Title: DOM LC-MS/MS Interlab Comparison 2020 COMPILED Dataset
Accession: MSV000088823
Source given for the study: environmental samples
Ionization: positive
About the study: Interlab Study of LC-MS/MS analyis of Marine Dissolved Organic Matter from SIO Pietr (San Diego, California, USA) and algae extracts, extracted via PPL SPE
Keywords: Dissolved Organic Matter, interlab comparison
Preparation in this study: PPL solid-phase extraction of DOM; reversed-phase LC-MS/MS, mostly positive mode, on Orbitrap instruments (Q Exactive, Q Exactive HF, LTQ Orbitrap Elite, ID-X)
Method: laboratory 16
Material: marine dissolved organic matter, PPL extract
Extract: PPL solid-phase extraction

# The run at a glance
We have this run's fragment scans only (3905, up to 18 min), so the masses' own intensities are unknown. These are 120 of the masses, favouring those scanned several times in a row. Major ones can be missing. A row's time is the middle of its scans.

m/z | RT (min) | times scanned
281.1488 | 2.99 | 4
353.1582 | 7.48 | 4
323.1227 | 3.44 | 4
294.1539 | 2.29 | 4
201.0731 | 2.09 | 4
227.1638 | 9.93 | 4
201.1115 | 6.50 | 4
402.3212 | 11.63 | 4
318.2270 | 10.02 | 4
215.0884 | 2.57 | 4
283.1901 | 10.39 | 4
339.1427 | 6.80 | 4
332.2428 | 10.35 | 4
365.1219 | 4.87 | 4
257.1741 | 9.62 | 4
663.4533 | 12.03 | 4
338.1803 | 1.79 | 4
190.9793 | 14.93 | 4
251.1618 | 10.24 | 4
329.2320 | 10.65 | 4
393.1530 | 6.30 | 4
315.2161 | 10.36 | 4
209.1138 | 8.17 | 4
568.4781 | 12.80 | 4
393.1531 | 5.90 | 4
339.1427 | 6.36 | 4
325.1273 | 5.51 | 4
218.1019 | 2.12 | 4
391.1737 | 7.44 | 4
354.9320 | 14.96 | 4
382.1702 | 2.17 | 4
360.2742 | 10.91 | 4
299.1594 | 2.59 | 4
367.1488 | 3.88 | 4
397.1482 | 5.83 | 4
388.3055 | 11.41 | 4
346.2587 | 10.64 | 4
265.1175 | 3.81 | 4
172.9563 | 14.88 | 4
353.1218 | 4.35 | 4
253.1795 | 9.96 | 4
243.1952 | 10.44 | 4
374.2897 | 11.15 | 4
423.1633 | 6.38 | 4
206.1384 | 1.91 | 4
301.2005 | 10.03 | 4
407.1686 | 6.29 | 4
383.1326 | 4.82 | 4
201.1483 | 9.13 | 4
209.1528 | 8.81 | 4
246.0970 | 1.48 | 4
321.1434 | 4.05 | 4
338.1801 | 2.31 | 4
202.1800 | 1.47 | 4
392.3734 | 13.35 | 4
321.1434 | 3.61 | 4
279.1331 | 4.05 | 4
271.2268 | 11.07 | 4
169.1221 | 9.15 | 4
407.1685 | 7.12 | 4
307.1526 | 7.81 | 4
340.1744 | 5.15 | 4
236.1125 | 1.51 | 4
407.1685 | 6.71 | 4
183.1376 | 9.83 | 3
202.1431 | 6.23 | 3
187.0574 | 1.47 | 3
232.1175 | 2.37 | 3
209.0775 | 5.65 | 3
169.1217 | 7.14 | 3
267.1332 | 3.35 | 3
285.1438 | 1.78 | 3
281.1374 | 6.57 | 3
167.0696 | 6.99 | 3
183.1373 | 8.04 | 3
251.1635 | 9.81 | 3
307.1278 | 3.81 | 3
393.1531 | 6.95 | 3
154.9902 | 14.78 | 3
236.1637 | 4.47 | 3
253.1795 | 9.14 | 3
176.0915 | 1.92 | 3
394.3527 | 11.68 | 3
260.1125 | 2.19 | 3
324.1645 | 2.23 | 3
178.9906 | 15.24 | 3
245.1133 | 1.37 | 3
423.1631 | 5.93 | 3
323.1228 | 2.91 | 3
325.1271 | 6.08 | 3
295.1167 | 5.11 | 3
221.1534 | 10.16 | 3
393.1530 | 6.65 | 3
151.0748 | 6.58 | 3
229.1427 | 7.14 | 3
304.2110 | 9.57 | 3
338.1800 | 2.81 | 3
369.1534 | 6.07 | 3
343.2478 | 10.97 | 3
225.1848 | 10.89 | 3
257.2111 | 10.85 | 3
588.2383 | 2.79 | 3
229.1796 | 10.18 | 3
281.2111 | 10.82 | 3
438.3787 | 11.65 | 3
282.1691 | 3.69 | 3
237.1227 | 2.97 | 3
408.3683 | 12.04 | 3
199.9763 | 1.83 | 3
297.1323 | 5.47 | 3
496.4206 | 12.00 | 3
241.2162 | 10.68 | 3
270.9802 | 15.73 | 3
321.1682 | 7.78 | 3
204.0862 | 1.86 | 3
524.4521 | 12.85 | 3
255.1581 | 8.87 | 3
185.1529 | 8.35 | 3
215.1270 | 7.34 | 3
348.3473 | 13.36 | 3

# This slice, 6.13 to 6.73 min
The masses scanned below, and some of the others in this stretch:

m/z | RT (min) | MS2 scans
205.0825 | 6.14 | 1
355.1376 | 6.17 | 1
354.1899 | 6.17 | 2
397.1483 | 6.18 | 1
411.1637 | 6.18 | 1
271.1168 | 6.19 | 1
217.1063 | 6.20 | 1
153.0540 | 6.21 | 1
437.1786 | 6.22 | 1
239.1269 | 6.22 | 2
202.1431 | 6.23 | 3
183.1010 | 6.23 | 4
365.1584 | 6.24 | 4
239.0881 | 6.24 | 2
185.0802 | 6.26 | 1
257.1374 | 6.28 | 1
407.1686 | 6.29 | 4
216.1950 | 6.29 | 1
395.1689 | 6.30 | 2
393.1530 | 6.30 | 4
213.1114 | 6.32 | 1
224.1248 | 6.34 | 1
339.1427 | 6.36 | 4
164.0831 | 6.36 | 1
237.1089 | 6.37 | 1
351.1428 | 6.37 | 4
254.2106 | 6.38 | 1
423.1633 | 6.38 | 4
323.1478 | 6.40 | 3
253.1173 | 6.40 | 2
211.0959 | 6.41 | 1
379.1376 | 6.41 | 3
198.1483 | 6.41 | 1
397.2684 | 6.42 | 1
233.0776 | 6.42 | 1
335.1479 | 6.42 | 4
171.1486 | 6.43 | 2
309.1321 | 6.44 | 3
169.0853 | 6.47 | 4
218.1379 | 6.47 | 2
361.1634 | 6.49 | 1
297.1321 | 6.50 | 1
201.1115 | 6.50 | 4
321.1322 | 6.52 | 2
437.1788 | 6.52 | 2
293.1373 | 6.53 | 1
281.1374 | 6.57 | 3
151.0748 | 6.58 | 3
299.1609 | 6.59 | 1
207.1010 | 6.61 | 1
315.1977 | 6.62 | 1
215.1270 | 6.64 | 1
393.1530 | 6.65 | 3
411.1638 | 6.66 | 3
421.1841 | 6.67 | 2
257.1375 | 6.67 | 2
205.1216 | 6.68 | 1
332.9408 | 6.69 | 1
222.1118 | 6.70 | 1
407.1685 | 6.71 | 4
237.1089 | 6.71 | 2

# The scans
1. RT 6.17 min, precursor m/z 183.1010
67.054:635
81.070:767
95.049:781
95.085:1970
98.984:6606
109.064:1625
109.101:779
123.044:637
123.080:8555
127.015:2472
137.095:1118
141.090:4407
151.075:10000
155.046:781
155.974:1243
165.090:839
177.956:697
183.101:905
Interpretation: The ion is C10H15O3+. (p = 0.98).
Fragment ions:
  183.101 = precursor
  165.090 = C10H13O2+ loss of H2O
  151.075 = C9H11O2+ loss of CH4O
  141.090 = C8H13O2+ loss of C2H2O
  137.095 = C9H13O+ loss of CH2O2
  123.080 = C8H11O+ loss of C2H4O2
  123.044 = C7H7O2+ loss of C3H8O
  109.101 = C8H13+ loss of C2H2O3
  109.064 = C7H9O+ loss of C3H6O2
  95.085 = C7H11+ loss of C3H4O3
  95.049 = C6H7O+ loss of C4H8O2
  81.070 = C6H9+
  67.054 = C5H7+

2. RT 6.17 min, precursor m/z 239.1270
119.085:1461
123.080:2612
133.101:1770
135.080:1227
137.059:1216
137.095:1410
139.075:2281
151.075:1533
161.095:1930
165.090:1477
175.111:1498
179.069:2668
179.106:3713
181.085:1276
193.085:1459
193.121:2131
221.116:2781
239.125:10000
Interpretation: C13H19O4+; most likely C13H18O4 as [M+H]+. No structure assigned. (p = 0.72).
Fragment ions:
  239.125 = precursor
  221.116 = C13H17O3+ loss of H2O
  193.121 = C12H17O2+ loss of CH2O2
  193.085 = C11H13O3+ loss of C2H6O
  181.085 = C10H13O3+ loss of C3H6O
  179.106 = C11H15O2+ loss of C2H4O2
  179.069 = C10H11O3+ loss of C3H8O
  175.111 = C12H15O+ loss of CH2O2 + H2O
  165.090 = C10H13O2+ loss of C3H6O2
  161.095 = C11H13O+ loss of C2H6O3
  151.075 = C9H11O2+ loss of C4H8O2
  139.075 = C8H11O2+
  137.095 = C9H13O+
  137.059 = C8H9O2+
  135.080 = C9H11O+
  133.101 = C10H13+
  123.080 = C8H11O+
  119.085 = C9H11+

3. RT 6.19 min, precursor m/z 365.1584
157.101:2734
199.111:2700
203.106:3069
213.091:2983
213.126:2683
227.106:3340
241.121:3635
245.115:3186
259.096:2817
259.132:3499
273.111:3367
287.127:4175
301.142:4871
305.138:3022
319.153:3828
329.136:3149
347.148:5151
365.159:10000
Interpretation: C19H25O7+; most likely C19H24O7 as [M+H]+. No structure assigned. (p = 0.95).
Fragment ions:
  365.159 = precursor
  347.148 = C19H23O6+ loss of H2O
  329.136 = C19H21O5+ loss of 2 H2O
  319.153 = C18H23O5+ loss of CH2O2
  305.138 = C17H21O5+ loss of C2H4O2
  301.142 = C18H21O4+ loss of CH2O2 + H2O
  287.127 = C17H19O4+ loss of C2H6O3
  273.111 = C16H17O4+ loss of C3H8O3
  259.132 = C16H19O3+
  259.096 = C15H15O4+
  245.115 = C15H17O3+
  241.121 = C16H17O2+
  227.106 = C15H15O2+
  213.126 = C15H17O+
  213.091 = C14H13O2+
  203.106 = C13H15O2+
  199.111 = C14H15O+
  157.101 = C12H13+

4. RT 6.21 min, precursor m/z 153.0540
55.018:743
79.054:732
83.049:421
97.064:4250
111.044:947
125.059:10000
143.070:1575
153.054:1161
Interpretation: The ion is C8H9O3+. (p = 1.00).
Fragment ions:
  153.054 = precursor
  125.059 = C7H9O2+ loss of CO
  111.044 = C6H7O2+ loss of C2H2O
  97.064 = C6H9O+ loss of C2O2
  83.049 = C5H7O+ loss of C3H2O2
  79.054 = C6H7+ loss of C2H2O3
  55.018 = C3H3O+ loss of C5H6O2

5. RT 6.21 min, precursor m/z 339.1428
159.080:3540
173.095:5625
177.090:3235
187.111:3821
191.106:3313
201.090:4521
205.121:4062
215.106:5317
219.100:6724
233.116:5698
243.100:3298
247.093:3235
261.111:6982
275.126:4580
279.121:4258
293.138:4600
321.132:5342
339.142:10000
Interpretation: C17H23O7+; most likely C17H22O7 as [M+H]+. No structure assigned. (p = 0.97).
Fragment ions:
  339.142 = precursor
  321.132 = C17H21O6+ loss of H2O
  293.138 = C16H21O5+ loss of CH2O2
  279.121 = C15H19O5+ loss of C2H4O2
  275.126 = C16H19O4+ loss of CH2O2 + H2O
  261.111 = C15H17O4+ loss of C2H6O3
  243.100 = C15H15O3+
  233.116 = C14H17O3+
  219.100 = C13H15O3+
  215.106 = C14H15O2+
  205.121 = C13H17O2+
  201.090 = C13H13O2+
  191.106 = C12H15O2+
  187.111 = C13H15O+
  177.090 = C11H13O2+
  173.095 = C12H13O+
  159.080 = C11H11O+

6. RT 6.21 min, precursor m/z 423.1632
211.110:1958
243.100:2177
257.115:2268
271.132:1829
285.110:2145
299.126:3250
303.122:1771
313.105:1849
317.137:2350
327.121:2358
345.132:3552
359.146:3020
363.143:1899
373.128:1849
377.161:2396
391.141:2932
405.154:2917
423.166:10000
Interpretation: C21H27O9+; most likely C21H26O9 as [M+H]+. No structure assigned. A better scan would help confirm this. (p = 0.90).
Fragment ions:
  423.166 = precursor
  405.154 = C21H25O8+ loss of H2O
  377.161 = C20H25O7+ loss of CH2O2
  373.128 = C20H21O7+
  363.143 = C19H23O7+ loss of C2H4O2
  359.146 = C20H23O6+ loss of CH2O2 + H2O
  345.132 = C19H21O6+ loss of C2H6O3
  327.121 = C19H19O5+
  317.137 = C18H21O5+
  313.105 = C18H17O5+
  303.122 = C17H19O5+
  299.126 = C18H19O4+
  285.110 = C17H17O4+
  271.132 = C17H19O3+
  257.115 = C16H17O3+
  243.100 = C15H15O3+
  211.110 = C15H15O+

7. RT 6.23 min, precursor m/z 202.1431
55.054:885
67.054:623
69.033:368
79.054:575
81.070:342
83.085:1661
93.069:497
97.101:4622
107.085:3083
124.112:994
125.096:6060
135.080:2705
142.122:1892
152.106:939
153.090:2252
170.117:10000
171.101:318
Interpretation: C10H20NO3+; most likely C10H19NO3 as [M+H]+. No structure assigned. (p = 0.99).
Fragment ions:
  170.117 = C9H16NO2+ loss of CH4O
  153.090 = C9H13O2+
  152.106 = C9H14NO+
  142.122 = C8H16NO+ loss of C2H4O2
  135.080 = C9H11O+
  125.096 = C8H13O+ loss of C2H7NO2
  124.112 = C8H14N+ loss of C2H6O3
  107.085 = C8H11+
  97.101 = C7H13+
  93.069 = C7H9+
  83.085 = C6H11+
  79.054 = C6H7+
  67.054 = C5H7+
  55.054 = C4H7+
Ranked candidates for C10H19NO3 [M+H]+:
  methyl 9-amino-9-oxononanoate, COC(=O)CCCCCCCC(N)=O: 0.42
  10-amino-10-oxodecanoic acid, NC(=O)CCCCCCCCC(=O)O: 0.03
  8-amino-3,6-dimethyl-8-oxooctanoic acid, CC(CCC(C)CC(=O)O)CC(N)=O: 0.03
  something else: 0.52

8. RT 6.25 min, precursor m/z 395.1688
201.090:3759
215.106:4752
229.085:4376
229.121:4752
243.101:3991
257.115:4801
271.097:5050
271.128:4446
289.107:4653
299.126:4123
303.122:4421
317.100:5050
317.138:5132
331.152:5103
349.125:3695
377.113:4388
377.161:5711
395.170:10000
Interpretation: C20H27O8+; most likely C20H26O8 as [M+H]+. No structure assigned. (p = 0.92).
Fragment ions:
  395.170 = precursor
  377.161 = C20H25O7+ loss of H2O
  349.125 = C18H21O7+ loss of C2H6O
  331.152 = C19H23O5+ loss of CH2O2 + H2O
  317.138 = C18H21O5+ loss of C2H6O3
  317.100 = C17H17O6+
  303.122 = C17H19O5+ loss of C3H8O3
  299.126 = C18H19O4+
  289.107 = C16H17O5+
  257.115 = C16H17O3+
  243.101 = C15H15O3+
  229.121 = C15H17O2+
  229.085 = C14H13O3+
  215.106 = C14H15O2+
  201.090 = C13H13O2+

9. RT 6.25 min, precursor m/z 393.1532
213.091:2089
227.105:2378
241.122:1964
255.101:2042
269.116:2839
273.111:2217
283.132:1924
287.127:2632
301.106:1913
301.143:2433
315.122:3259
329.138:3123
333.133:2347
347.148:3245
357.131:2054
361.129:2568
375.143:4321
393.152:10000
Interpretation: C20H25O8+; most likely C20H24O8 as [M+H]+. No structure assigned. (p = 0.89).
Fragment ions:
  393.152 = precursor
  375.143 = C20H23O7+ loss of H2O
  361.129 = C19H21O7+ loss of CH4O
  357.131 = C20H21O6+ loss of 2 H2O
  347.148 = C19H23O6+ loss of CH2O2
  333.133 = C18H21O6+ loss of C2H4O2
  329.138 = C19H21O5+ loss of CH2O2 + H2O
  315.122 = C18H19O5+ loss of C2H6O3
  301.143 = C18H21O4+ loss of C2H4O4
  301.106 = C17H17O5+ loss of C3H8O3
  287.127 = C17H19O4+
  283.132 = C18H19O3+
  273.111 = C16H17O4+
  269.116 = C17H17O3+
  255.101 = C16H15O3+
  241.122 = C16H17O2+
  227.105 = C15H15O2+
  213.091 = C14H13O2+

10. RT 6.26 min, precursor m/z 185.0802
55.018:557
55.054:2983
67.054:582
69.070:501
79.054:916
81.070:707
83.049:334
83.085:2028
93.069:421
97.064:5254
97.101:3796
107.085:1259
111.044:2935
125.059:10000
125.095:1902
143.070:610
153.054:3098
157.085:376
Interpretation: The ion is C9H13O4+. (p = 1.00).
Fragment ions:
  153.054 = C8H9O3+ loss of CH4O
  143.070 = C7H11O3+ loss of C2H2O
  125.059 = C7H9O2+ loss of C2H4O2
  111.044 = C6H7O2+ loss of C3H6O2
  107.085 = C8H11+ loss of CH2O4
  97.101 = C7H13+ loss of C2O4
  97.064 = C6H9O+ loss of C3H4O3
  93.069 = C7H9+ loss of C2H4O4
  83.085 = C6H11+
  81.070 = C6H9+
  79.054 = C6H7+
  69.070 = C5H9+
  67.054 = C5H7+
  55.054 = C4H7+
  55.018 = C3H3O+

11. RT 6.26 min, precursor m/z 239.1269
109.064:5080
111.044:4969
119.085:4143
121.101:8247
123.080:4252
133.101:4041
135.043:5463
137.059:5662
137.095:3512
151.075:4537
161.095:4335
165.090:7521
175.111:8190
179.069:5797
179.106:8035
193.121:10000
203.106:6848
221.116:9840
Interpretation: The ion is C13H19O4+. (p = 1.00).
Fragment ions:
  221.116 = C13H17O3+ loss of H2O
  203.106 = C13H15O2+ loss of 2 H2O
  193.121 = C12H17O2+ loss of CH2O2
  179.106 = C11H15O2+ loss of C2H4O2
  179.069 = C10H11O3+ loss of C3H8O
  175.111 = C12H15O+ loss of CH2O2 + H2O
  165.090 = C10H13O2+ loss of C3H6O2
  161.095 = C11H13O+ loss of C2H6O3
  151.075 = C9H11O2+ loss of C4H8O2
  137.095 = C9H13O+
  137.059 = C8H9O2+
  135.043 = C8H7O2+
  133.101 = C10H13+
  123.080 = C8H11O+
  121.101 = C9H13+
  119.085 = C9H11+
  111.044 = C6H7O2+
  109.064 = C7H9O+

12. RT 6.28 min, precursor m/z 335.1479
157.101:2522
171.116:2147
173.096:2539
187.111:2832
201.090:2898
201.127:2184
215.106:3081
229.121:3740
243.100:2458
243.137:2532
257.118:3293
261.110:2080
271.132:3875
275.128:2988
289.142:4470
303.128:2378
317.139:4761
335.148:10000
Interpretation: The ion is C18H23O6+. (p = 1.00).
Fragment ions:
  335.148 = precursor
  317.139 = C18H21O5+ loss of H2O
  289.142 = C17H21O4+ loss of CH2O2
  275.128 = C16H19O4+ loss of C2H4O2
  271.132 = C17H19O3+ loss of CH2O2 + H2O
  261.110 = C15H17O4+ loss of C3H6O2
  257.118 = C16H17O3+ loss of C2H6O3
  243.137 = C16H19O2+ loss of C2H4O4
  243.100 = C15H15O3+ loss of C3H8O3
  229.121 = C15H17O2+
  215.106 = C14H15O2+
  201.127 = C14H17O+
  201.090 = C13H13O2+
  187.111 = C13H15O+
  173.096 = C12H13O+
  171.116 = C13H15+
  157.101 = C12H13+

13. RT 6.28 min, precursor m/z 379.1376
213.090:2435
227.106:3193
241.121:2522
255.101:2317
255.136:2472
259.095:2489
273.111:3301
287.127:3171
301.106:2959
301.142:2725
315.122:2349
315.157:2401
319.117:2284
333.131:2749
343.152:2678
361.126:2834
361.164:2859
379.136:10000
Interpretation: The ion is C19H23O8+. (p = 1.00).
Fragment ions:
  379.136 = precursor
  361.126 = C19H21O7+ loss of H2O
  333.131 = C18H21O6+ loss of CH2O2
  319.117 = C17H19O6+ loss of C2H4O2
  315.122 = C18H19O5+ loss of CH2O2 + H2O
  301.142 = C18H21O4+ loss of CH2O4
  301.106 = C17H17O5+ loss of C2H6O3
  287.127 = C17H19O4+ loss of C2H4O4
  273.111 = C16H17O4+
  259.095 = C15H15O4+
  255.136 = C17H19O2+
  255.101 = C16H15O3+
  241.121 = C16H17O2+
  227.106 = C15H15O2+
  213.090 = C14H13O2+

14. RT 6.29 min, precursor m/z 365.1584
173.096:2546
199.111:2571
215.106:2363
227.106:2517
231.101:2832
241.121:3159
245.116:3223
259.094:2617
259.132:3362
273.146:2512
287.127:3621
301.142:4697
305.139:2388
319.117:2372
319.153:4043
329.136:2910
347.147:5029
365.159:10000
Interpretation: C19H25O7+; most likely C19H24O7 as [M+H]+. No structure assigned. (p = 0.95).
Fragment ions:
  365.159 = precursor
  347.147 = C19H23O6+ loss of H2O
  329.136 = C19H21O5+ loss of 2 H2O
  319.153 = C18H23O5+ loss of CH2O2
  319.117 = C17H19O6+ loss of C2H6O
  305.139 = C17H21O5+ loss of C2H4O2
  301.142 = C18H21O4+ loss of CH2O2 + H2O
  287.127 = C17H19O4+ loss of C2H6O3
  273.146 = C17H21O3+ loss of C2H4O4
  259.132 = C16H19O3+
  259.094 = C15H15O4+
  245.116 = C15H17O3+
  241.121 = C16H17O2+
  231.101 = C14H15O3+
  227.106 = C15H15O2+
  215.106 = C14H15O2+
  199.111 = C14H15O+
  173.096 = C12H13O+

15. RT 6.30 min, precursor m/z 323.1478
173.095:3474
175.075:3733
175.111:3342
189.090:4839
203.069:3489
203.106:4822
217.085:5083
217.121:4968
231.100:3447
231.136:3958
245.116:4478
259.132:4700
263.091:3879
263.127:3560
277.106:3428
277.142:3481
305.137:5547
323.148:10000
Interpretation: C17H23O6+; most likely C17H22O6 as [M+H]+. No structure assigned. (p = 0.85).
Fragment ions:
  323.148 = precursor
  305.137 = C17H21O5+ loss of H2O
  277.142 = C16H21O4+ loss of CH2O2
  277.106 = C15H17O5+ loss of C2H6O
  263.127 = C15H19O4+ loss of C2H4O2
  263.091 = C14H15O5+ loss of C3H8O
  259.132 = C16H19O3+ loss of CH2O2 + H2O
  245.116 = C15H17O3+ loss of C2H6O3
  231.136 = C15H19O2+ loss of C2H4O4
  231.100 = C14H15O3+ loss of C3H8O3
  217.121 = C14H17O2+
  217.085 = C13H13O3+
  203.106 = C13H15O2+
  203.069 = C12H11O3+
  189.090 = C12H13O2+
  175.111 = C12H15O+
  175.075 = C11H11O2+
  173.095 = C12H13O+

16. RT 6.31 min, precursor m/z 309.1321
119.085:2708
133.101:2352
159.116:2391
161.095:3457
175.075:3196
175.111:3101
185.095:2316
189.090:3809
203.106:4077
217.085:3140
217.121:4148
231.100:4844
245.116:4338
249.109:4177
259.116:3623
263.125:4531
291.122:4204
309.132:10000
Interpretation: C16H21O6+; most likely C16H20O6 as [M+H]+. No structure assigned. (p = 0.90).
Fragment ions:
  309.132 = precursor
  291.122 = C16H19O5+ loss of H2O
  259.116 = C12H19O6+ loss of C4H2
  245.116 = C15H17O3+ loss of CH2O2 + H2O
  231.100 = C14H15O3+ loss of C2H6O3
  217.121 = C14H17O2+ loss of C2H4O4
  217.085 = C13H13O3+ loss of C3H8O3
  203.106 = C13H15O2+
  189.090 = C12H13O2+
  185.095 = C13H13O+
  175.111 = C12H15O+
  175.075 = C11H11O2+
  161.095 = C11H13O+
  159.116 = C12H15+
  133.101 = C10H13+
  119.085 = C9H11+

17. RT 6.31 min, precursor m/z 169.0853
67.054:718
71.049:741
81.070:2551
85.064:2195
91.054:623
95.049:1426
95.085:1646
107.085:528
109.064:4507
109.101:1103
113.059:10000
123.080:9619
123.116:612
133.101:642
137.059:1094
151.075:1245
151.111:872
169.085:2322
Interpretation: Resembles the [M+H]+ spectrum of FA 9:2 (m/z 155.1067); the precursor differs by +O -H2. (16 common, 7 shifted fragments) That gives C9H12O3 ([M+H]+). The formula is firmer than the structure.
Fragment ions:
  169.085 = precursor
  151.075 = C9H11O2+ loss of H2O
  123.080 = C8H11O+ loss of CH2O2
  113.059 = C6H9O2+ loss of C3H4O
  109.064 = C7H9O+ loss of C2H4O2
  107.085 = C8H11+ loss of CH2O3
  95.085 = C7H11+ loss of C2H2O3
  95.049 = C6H7O+ loss of C3H6O2
  91.054 = C7H7+ loss of C2H6O3
  85.064 = C5H9O+ loss of C4H4O2
  81.070 = C6H9+ loss of C3H4O3
  71.049 = C4H7O+ loss of C5H6O2
  67.054 = C5H7+

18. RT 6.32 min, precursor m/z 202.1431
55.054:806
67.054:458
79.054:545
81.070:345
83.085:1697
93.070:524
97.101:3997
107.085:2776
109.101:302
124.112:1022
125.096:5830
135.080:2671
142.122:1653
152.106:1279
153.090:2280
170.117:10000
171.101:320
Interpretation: C10H20NO3+; most likely C10H19NO3 as [M+H]+. No structure assigned. (p = 0.99). Likely class: Fatty Acyls.
Fragment ions:
  170.117 = C9H16NO2+ loss of CH4O
  153.090 = C9H13O2+
  152.106 = C9H14NO+
  142.122 = C8H16NO+ loss of C2H4O2
  135.080 = C9H11O+
  125.096 = C8H13O+ loss of C2H7NO2
  124.112 = C8H14N+ loss of C2H6O3
  107.085 = C8H11+
  97.101 = C7H13+
  93.070 = C7H9+
  83.085 = C6H11+
  79.054 = C6H7+
  67.054 = C5H7+
  55.054 = C4H7+
Ranked candidates for C10H19NO3 [M+H]+:
  methyl 9-amino-9-oxononanoate, COC(=O)CCCCCCCC(N)=O: 0.42
  10-amino-10-oxodecanoic acid, NC(=O)CCCCCCCCC(=O)O: 0.03
  8-amino-3,6-dimethyl-8-oxooctanoic acid, CC(CCC(C)CC(=O)O)CC(N)=O: 0.03
  something else: 0.52

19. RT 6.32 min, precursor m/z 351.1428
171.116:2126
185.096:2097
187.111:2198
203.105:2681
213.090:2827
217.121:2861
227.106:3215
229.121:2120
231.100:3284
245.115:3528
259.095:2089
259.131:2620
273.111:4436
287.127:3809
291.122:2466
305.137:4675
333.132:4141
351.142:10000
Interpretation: C18H23O7+; most likely C18H22O7 as [M+H]+. No structure assigned. (p = 0.84).
Fragment ions:
  351.142 = precursor
  333.132 = C18H21O6+ loss of H2O
  305.137 = C17H21O5+ loss of CH2O2
  291.122 = C16H19O5+ loss of C2H4O2
  287.127 = C17H19O4+ loss of CH2O2 + H2O
  273.111 = C16H17O4+ loss of C2H6O3
  259.131 = C16H19O3+ loss of C2H4O4
  259.095 = C15H15O4+ loss of C3H8O3
  245.115 = C15H17O3+
  231.100 = C14H15O3+
  229.121 = C15H17O2+
  227.106 = C15H15O2+
  217.121 = C14H17O2+
  213.090 = C14H13O2+
  203.105 = C13H15O2+
  187.111 = C13H15O+
  185.096 = C13H13O+
  171.116 = C13H15+

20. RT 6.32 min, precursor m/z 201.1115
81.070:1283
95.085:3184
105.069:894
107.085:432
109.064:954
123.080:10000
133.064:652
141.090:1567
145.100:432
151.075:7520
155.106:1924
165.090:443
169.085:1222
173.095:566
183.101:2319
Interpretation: The ion is C10H17O4+. (p = 1.00).
Fragment ions:
  183.101 = C10H15O3+ loss of H2O
  169.085 = C9H13O3+ loss of CH4O
  165.090 = C10H13O2+ loss of 2 H2O
  155.106 = C9H15O2+ loss of CH2O2
  151.075 = C9H11O2+
  141.090 = C8H13O2+ loss of C2H4O2
  133.064 = C9H9O+
  123.080 = C8H11O+ loss of C2H6O3
  109.064 = C7H9O+ loss of C3H8O3
  107.085 = C8H11+ loss of C2H6O4
  105.069 = C8H9+
  95.085 = C7H11+
  81.070 = C6H9+

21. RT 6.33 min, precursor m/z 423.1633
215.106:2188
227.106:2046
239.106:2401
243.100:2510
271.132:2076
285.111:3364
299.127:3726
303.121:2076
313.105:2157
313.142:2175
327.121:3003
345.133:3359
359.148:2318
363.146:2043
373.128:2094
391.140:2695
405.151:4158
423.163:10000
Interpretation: C21H27O9+; most likely C21H26O9 as [M+H]+. No structure assigned. (p = 0.86).
Fragment ions:
  423.163 = precursor
  405.151 = C21H25O8+ loss of H2O
  391.140 = C20H23O8+ loss of CH4O
  373.128 = C20H21O7+
  359.148 = C20H23O6+ loss of CH2O2 + H2O
  345.133 = C19H21O6+ loss of C2H6O3
  327.121 = C19H19O5+
  313.142 = C19H21O4+
  313.105 = C18H17O5+
  303.121 = C17H19O5+
  299.127 = C18H19O4+
  285.111 = C17H17O4+
  271.132 = C17H19O3+
  243.100 = C15H15O3+
  239.106 = C16H15O2+
  227.106 = C15H15O2+
  215.106 = C14H15O2+

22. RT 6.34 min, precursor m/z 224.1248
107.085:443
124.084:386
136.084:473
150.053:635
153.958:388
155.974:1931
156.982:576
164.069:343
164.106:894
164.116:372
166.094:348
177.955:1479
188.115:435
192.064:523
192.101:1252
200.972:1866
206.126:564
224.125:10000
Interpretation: The ion is C10H19NNaO3+. This ion alone may not settle the call.

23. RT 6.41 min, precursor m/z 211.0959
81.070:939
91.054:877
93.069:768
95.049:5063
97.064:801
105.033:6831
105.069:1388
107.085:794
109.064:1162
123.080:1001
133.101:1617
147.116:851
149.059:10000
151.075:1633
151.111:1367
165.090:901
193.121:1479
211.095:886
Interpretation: [M+H]+ of C11H14O4; a weak lead is 2-(2-Hydroxyethoxy)ethyl benzoate, O=C(OCCOCCO)c1ccccc1 or something close to it. (p = 0.51). Likely class: Benzene and substituted derivatives.
Fragment ions:
  211.095 = precursor
  165.090 = C10H13O2+ loss of CH2O2
  151.075 = C9H11O2+ loss of C2H4O2
  149.059 = C9H9O2+ loss of C2H6O2
  133.101 = C10H13+ loss of CH2O4
  123.080 = C8H11O+ loss of C3H4O3
  109.064 = C7H9O+
  107.085 = C8H11+
  105.069 = C8H9+
  105.033 = C7H5O+
  97.064 = C6H9O+
  95.049 = C6H7O+
  93.069 = C7H9+
  91.054 = C7H7+
  81.070 = C6H9+
Ranked candidates for C11H14O4 [M+H]+:
  2-(2-Hydroxyethoxy)ethyl benzoate, O=C(OCCOCCO)c1ccccc1: 0.42
  something else: 0.58

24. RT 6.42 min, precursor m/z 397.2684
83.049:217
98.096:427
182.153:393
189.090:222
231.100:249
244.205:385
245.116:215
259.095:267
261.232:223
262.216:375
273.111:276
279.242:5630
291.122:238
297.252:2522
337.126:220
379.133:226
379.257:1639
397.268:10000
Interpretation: Tentative composition C21H37N2O5+. (p = 0.57).
Fragment ions:
  397.268 = precursor
  379.257 = C21H35N2O4+ loss of H2O
  297.252 = C17H33N2O2+
  279.242 = C17H31N2O+
  262.216 = C17H28NO+
  244.205 = C17H26N+
  182.153 = C11H20NO+
  98.096 = C6H12N+

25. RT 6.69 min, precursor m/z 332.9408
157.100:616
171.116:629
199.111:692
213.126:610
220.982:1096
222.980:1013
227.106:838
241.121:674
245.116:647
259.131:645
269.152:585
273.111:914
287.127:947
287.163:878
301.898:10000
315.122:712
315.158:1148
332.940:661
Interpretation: Mass differences fit CH5N to 301.898.

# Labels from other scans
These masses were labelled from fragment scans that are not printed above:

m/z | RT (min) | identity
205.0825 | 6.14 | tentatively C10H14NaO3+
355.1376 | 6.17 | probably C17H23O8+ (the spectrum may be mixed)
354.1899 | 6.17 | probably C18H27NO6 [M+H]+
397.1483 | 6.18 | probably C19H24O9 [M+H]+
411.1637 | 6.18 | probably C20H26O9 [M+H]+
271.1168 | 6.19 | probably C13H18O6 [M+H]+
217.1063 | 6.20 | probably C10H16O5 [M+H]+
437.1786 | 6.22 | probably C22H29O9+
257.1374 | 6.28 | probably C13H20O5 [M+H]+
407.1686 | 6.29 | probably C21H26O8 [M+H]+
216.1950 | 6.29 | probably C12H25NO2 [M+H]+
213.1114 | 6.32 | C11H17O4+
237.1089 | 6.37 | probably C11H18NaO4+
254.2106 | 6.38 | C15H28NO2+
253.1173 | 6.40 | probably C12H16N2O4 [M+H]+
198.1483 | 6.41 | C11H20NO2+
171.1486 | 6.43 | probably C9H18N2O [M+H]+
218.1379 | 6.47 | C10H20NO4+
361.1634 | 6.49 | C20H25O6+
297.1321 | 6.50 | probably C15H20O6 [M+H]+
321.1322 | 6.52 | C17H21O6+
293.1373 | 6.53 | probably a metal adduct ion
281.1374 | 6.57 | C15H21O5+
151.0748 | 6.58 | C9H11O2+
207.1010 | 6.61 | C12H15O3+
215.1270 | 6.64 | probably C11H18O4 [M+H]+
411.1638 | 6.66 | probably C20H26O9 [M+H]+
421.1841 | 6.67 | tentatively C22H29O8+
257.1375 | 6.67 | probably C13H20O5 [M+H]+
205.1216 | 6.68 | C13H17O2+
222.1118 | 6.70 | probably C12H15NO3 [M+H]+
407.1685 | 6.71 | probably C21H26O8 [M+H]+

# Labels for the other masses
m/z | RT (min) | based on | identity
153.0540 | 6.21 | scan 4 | C8H9O3+
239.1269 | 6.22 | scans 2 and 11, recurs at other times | probably C13H18O4 [M+H]+ (perhaps background, or a peak's tail)
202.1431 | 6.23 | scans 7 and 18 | probably C10H19NO3 [M+H]+
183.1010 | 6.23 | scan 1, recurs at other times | C10H15O3+ (perhaps background, or a peak's tail)
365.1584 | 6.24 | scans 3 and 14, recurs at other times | probably C19H24O7 [M+H]+ (perhaps background, or a peak's tail)
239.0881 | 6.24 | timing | probably [M+Na]+ of the molecule that gives 217.1063 (C10H16O5)
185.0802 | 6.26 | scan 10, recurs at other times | C9H13O4+ (perhaps background, or a peak's tail)
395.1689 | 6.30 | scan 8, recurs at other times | probably C20H26O8 [M+H]+ (perhaps background, or a peak's tail)
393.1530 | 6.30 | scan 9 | probably C20H24O8 [M+H]+
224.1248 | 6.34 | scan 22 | probably C10H19NNaO3+
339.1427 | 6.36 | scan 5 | probably C17H22O7 [M+H]+
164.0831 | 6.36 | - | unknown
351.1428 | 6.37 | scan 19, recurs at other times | probably C18H22O7 [M+H]+ (perhaps background, or a peak's tail)
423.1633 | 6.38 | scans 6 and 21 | probably C21H26O9 [M+H]+
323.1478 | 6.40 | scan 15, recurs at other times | probably C17H22O6 [M+H]+ (perhaps background, or a peak's tail)
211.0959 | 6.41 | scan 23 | tentatively 2-(2-Hydroxyethoxy)ethyl benzoate or an isomer, C11H14O4 [M+H]+, usually a lab contaminant
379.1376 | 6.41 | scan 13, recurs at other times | C19H23O8+ (perhaps background, or a peak's tail)
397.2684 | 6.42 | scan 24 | tentatively C21H37N2O5+
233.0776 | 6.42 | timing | probably [M+Na]+ of the molecule that gives 211.0959 (tentatively 2-(2-Hydroxyethoxy)ethyl benzoate or an isomer), usually a lab contaminant
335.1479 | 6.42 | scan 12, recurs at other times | C18H23O6+ (perhaps background, or a peak's tail)
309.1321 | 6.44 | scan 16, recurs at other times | probably C16H20O6 [M+H]+ (perhaps background, or a peak's tail)
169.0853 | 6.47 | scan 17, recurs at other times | probably C9H12O3 [M+H]+ (perhaps background, or a peak's tail)
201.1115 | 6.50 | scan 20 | C10H17O4+
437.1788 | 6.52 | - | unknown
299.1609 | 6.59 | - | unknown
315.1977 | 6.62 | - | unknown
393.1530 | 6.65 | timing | probably [M+H-H2O]+ of the molecule that gives 411.1638 (C20H26O9)
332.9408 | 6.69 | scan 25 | unknown
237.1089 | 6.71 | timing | probably [M+Na]+ of the molecule that gives 215.1270 (C11H18O4)

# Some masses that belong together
- At 6.20 min, 2 masses probably come from one molecule, C10H16O5: 217.1063 [M+H]+ and 239.0881 [M+Na]+.
- At 6.41 min, 2 masses probably come from one molecule, tentatively 2-(2-Hydroxyethoxy)ethyl benzoate or an isomer (C11H14O4), usually a lab contaminant: 211.0959 [M+H]+ and 233.0776 [M+Na]+.
- At 6.64 min, 2 masses probably come from one molecule, C11H18O4: 215.1270 [M+H]+ and 237.1089 [M+Na]+.
- At 6.66 min, 2 masses probably come from one molecule, C20H26O9: 411.1638 [M+H]+ and 393.1530 [M+H-H2O]+.